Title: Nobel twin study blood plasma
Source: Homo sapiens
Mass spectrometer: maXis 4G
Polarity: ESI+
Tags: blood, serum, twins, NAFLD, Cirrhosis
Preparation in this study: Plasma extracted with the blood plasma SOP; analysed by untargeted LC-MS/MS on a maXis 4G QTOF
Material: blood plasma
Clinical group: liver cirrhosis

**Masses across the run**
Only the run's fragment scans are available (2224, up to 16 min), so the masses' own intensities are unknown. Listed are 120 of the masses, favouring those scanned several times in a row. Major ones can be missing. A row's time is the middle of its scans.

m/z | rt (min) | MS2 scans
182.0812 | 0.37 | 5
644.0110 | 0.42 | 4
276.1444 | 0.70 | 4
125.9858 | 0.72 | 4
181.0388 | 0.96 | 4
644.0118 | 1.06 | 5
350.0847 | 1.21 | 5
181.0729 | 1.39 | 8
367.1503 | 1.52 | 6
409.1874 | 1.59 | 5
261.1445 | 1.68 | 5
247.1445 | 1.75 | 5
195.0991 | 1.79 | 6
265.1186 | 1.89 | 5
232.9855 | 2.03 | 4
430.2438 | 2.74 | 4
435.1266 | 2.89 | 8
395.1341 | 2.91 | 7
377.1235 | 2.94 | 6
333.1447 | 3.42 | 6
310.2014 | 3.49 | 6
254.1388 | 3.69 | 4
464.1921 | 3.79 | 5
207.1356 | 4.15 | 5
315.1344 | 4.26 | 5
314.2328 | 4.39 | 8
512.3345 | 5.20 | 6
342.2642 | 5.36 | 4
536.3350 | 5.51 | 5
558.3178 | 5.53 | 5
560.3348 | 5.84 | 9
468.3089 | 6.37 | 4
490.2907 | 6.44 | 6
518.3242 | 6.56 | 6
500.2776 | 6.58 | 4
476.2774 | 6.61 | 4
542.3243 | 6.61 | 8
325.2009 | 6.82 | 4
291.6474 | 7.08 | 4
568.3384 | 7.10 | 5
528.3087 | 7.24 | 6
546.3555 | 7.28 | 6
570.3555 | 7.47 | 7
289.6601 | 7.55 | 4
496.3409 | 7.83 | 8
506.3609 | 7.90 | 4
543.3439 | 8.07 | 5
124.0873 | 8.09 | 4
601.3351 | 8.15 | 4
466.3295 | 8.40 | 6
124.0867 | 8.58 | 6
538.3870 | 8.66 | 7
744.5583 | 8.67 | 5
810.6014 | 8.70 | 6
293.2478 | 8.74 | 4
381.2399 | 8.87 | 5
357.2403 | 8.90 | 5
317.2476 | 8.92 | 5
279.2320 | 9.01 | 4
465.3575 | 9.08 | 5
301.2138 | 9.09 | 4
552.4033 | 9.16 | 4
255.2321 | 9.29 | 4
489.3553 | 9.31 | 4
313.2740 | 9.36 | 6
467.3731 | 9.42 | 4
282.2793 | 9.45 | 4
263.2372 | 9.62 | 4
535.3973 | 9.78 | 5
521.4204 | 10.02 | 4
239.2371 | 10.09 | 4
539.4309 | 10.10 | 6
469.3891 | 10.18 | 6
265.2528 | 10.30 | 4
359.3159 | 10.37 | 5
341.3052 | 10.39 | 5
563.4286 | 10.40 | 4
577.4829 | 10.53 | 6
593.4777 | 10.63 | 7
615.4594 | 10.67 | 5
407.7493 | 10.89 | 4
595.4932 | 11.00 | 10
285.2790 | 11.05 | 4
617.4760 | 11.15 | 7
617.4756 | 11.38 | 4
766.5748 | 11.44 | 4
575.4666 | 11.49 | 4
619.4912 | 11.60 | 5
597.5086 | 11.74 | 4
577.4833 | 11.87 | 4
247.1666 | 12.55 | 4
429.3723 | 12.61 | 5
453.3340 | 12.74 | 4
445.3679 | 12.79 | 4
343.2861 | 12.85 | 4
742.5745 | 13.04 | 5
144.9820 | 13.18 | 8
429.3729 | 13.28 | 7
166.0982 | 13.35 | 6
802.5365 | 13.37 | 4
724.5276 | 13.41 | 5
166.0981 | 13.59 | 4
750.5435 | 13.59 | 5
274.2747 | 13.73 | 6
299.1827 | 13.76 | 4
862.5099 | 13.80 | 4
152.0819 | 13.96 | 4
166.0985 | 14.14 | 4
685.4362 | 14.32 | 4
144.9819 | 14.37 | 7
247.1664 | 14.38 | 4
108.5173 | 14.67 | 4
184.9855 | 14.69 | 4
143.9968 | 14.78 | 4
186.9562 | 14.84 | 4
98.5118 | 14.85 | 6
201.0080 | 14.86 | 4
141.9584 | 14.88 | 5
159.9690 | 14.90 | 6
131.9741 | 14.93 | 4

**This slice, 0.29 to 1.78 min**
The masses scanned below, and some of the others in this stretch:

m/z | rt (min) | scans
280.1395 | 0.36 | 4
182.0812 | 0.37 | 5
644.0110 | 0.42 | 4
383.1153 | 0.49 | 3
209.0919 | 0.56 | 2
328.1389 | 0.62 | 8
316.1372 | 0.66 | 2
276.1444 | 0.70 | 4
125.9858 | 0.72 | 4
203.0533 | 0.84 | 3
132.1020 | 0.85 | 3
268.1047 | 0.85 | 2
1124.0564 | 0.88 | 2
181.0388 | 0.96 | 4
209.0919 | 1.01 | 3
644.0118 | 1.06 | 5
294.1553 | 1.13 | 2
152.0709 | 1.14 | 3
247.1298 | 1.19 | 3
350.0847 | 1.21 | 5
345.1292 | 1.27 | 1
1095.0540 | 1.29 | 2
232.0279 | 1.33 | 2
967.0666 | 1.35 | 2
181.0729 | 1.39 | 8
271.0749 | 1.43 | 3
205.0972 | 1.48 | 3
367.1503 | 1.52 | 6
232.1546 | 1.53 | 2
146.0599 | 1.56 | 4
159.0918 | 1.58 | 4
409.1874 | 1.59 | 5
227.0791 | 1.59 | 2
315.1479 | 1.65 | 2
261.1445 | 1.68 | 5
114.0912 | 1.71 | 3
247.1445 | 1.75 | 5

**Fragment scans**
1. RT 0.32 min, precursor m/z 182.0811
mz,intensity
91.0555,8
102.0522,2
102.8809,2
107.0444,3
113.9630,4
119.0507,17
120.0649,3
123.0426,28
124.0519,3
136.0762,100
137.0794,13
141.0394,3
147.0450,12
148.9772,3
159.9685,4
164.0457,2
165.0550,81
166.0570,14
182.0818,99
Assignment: [M+H]+, C9H11NO3, NC(Cc1ccc(O)cc1)C(=O)O, Tyrosine [level 2] A positional isomer or stereoisomer could give the same spectrum. (Carboxylic acids and derivatives)

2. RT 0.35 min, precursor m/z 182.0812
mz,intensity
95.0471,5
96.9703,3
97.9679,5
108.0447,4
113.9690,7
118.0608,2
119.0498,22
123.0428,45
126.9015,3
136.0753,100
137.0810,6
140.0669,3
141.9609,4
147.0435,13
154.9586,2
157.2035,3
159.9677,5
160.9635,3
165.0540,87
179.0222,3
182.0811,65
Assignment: Fragment formulas: 165.0540 C9H9O3+, 136.0753 C8H10NO+, 119.0498 C8H7O+. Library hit: Tyrosine; C9H11NO3; [M+H]+; NC(Cc1ccc(O)cc1)C(=O)O. Compound class: Organic acids and derivatives / Carboxylic acids and derivatives.

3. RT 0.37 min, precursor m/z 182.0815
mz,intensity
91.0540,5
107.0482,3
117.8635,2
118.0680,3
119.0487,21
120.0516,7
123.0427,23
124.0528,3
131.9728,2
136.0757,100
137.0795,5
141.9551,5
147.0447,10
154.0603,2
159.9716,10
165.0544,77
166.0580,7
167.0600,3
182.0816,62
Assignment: The ion is C9H12NO3+. Class: Carboxylic acids and derivatives.

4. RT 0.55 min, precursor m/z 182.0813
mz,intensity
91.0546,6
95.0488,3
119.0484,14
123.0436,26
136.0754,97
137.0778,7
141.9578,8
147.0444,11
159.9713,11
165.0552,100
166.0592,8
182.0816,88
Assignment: Fragments: 165.0552 C9H9O3+, 136.0754 C8H10NO+. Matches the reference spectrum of Tyrosine. Formula C9H11NO3, ion [M+H]+, structure NC(Cc1ccc(O)cc1)C(=O)O. Regioisomers cannot be ruled out by MS2. Class: Organic acids and derivatives > Carboxylic acids and derivatives.

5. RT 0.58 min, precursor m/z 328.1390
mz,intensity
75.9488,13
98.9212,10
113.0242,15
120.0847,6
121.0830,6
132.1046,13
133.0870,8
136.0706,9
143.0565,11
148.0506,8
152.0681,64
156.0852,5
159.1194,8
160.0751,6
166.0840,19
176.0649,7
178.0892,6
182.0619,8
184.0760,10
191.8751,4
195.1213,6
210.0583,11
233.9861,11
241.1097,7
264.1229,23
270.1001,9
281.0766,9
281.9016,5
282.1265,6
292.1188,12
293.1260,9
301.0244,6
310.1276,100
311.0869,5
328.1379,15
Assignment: The ion is C15H22NO7+.

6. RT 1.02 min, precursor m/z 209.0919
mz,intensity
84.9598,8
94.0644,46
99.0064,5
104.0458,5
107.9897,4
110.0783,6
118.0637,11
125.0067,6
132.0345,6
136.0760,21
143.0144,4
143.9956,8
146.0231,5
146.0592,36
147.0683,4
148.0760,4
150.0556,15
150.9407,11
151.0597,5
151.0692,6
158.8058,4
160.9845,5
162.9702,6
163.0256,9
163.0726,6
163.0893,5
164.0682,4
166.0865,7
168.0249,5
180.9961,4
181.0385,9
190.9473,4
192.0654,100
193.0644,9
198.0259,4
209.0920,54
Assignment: The ion is C10H13N2O3+.
Candidates for C10H12N2O3 [M+H]+, with the chance of each:
- Kynurenine, Nc1ccccc1C(=O)CC(N)C(=O)O: 0.26
- not listed: 0.74

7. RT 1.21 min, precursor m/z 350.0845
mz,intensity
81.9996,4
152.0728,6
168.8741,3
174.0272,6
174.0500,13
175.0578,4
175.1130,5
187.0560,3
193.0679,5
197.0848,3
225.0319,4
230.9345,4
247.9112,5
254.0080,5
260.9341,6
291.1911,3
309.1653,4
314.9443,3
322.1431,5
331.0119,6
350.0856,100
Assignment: Tentatively Acetaminophen glucuronide, CC(=O)Nc1ccc(OC2OC(C(=O)O)C(O)C(O)C2O)cc1 or a related isomer (C14H17NO8, [M+Na]+).

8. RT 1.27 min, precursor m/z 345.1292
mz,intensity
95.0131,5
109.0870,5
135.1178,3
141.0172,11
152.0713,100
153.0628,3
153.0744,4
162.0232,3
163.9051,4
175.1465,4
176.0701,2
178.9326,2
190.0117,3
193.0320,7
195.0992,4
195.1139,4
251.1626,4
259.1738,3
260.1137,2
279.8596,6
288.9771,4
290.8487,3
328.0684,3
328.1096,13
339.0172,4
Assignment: Elutes with scan 7, and together they fit one molecule, C14H17NO8, as [M+Na]+ there and [M+NH4]+ here. The ion is then C14H21N2O8+.

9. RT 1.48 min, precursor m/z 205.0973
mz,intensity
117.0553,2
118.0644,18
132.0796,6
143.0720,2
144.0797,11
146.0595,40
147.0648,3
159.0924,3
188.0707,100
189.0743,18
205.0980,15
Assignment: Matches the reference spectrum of Tryptophan. Formula C11H12N2O2, ion [M+H]+, structure c12ccccc1c(CC(N)C(=O)O)c[nH]2. Could also be O=C(O)CNCc1c[nH]c2ccccc12. Belongs to Organoheterocyclic compounds / Indoles and derivatives.

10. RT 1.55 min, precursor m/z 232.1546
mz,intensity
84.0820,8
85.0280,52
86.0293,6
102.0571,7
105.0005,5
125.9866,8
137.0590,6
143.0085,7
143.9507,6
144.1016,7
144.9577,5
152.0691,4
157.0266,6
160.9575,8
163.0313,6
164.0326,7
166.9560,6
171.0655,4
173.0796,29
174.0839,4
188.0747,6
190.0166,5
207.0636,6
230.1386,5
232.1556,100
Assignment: Assigned ions: 144.1016 C7H14NO2+, 137.0590 C8H9O2+, 85.0280 C4H5O2+. CAR 4:0, C11H21NO4, [M+H]+; acylcarnitine by its class-specific fragments. The spectrum gives chain length, not branching or attachment site.

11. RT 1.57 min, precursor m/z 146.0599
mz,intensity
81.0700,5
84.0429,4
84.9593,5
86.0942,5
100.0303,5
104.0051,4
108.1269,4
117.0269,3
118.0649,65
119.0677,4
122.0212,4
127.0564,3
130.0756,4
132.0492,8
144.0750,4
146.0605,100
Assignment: The ion is C9H8NO+.

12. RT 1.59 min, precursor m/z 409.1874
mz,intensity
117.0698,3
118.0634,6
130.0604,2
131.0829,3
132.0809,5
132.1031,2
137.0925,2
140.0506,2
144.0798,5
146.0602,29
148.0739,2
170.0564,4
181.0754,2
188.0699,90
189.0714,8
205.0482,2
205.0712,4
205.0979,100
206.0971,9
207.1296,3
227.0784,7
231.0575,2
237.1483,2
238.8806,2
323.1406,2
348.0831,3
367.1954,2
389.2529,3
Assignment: The ion is C22H25N4O4+. Class: Indoles and derivatives.

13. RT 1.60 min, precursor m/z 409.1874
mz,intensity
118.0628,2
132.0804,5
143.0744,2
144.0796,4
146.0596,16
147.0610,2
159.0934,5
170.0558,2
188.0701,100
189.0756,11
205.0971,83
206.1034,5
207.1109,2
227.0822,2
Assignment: The ion is C22H25N4O4+. Class: Indoles and derivatives.

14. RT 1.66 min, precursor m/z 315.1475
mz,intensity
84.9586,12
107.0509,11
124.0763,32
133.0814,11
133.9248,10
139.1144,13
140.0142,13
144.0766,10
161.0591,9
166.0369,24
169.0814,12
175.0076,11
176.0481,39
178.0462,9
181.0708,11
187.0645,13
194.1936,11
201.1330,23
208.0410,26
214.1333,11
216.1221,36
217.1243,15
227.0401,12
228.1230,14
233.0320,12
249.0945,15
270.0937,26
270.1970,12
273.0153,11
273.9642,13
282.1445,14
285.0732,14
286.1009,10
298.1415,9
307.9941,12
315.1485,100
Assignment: Precursor loses C6H8O6 to 139.1144. Low-mass fragments fit 144.0766 C5H10N3O2+.

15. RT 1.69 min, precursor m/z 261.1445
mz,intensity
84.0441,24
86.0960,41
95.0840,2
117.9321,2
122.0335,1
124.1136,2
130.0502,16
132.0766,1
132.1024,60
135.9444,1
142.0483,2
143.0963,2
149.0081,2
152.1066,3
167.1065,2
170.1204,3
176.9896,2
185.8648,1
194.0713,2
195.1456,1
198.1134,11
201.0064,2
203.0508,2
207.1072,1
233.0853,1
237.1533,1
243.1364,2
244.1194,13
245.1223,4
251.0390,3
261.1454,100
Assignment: Marker ions: 86.0960 leucine/isoleucine immonium. [M+H]+, C11H20N2O5, CC(C)CC(N=C(O)CCC(N)C(=O)O)C(=O)O, gamma-Glutamylleucine [level 2] Regioisomers cannot be ruled out by MS2. Compound class: Carboxylic acids and derivatives.

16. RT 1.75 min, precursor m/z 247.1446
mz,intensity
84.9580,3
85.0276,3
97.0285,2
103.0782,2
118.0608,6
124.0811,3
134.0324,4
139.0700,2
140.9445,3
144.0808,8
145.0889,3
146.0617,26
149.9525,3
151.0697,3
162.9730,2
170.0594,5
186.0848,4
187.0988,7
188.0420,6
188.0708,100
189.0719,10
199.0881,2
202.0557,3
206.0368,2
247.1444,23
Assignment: Assigned ions: 188.0708 C11H10NO2+, 170.0594 C11H8NO+, 144.0808 C10H10N+. The ion is C14H19N2O2+.

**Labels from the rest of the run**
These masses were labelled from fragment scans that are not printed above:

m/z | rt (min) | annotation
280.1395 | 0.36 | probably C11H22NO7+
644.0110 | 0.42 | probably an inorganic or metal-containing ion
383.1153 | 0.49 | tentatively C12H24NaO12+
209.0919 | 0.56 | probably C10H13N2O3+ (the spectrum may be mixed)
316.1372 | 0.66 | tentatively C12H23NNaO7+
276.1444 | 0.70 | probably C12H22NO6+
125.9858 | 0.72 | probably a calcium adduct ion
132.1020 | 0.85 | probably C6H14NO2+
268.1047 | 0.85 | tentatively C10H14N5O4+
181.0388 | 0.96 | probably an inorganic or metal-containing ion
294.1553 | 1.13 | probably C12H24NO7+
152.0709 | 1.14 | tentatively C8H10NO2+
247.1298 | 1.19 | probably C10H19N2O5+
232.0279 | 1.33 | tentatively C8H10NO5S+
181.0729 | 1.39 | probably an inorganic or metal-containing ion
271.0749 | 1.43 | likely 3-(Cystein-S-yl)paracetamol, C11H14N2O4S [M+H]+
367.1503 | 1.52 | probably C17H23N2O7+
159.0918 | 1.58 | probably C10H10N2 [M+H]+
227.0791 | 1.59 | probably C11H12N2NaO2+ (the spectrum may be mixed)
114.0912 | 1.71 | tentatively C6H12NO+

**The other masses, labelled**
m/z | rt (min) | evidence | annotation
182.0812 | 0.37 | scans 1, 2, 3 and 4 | putatively Tyrosine, C9H11NO3 [M+H]+
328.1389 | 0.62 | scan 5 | C15H22NO7+
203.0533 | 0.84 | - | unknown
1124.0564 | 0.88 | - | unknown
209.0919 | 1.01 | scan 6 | C10H13N2O3+
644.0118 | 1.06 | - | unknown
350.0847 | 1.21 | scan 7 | tentatively Acetaminophen glucuronide or an isomer, C14H17NO8 [M+Na]+
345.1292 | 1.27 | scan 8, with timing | probably [M+NH4]+ of the molecule that gives 350.0847 (tentatively Acetaminophen glucuronide or an isomer)
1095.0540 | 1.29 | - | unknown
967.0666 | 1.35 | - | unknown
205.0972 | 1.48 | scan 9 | putatively Tryptophan or an isomer, C11H12N2O2 [M+H]+
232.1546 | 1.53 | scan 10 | CAR 4:0, C11H21NO4 [M+H]+
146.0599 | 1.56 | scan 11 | C9H8NO+
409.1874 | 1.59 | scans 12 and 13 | C22H25N4O4+
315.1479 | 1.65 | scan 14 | unknown
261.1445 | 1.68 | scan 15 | putatively gamma-Glutamylleucine or an isomer, C11H20N2O5 [M+H]+
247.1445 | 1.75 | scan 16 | C14H19N2O2+

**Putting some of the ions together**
- At 1.21 min, 2 masses probably come from one molecule, tentatively Acetaminophen glucuronide or an isomer (C14H17NO8): 350.0847 [M+Na]+ and 345.1292 [M+NH4]+.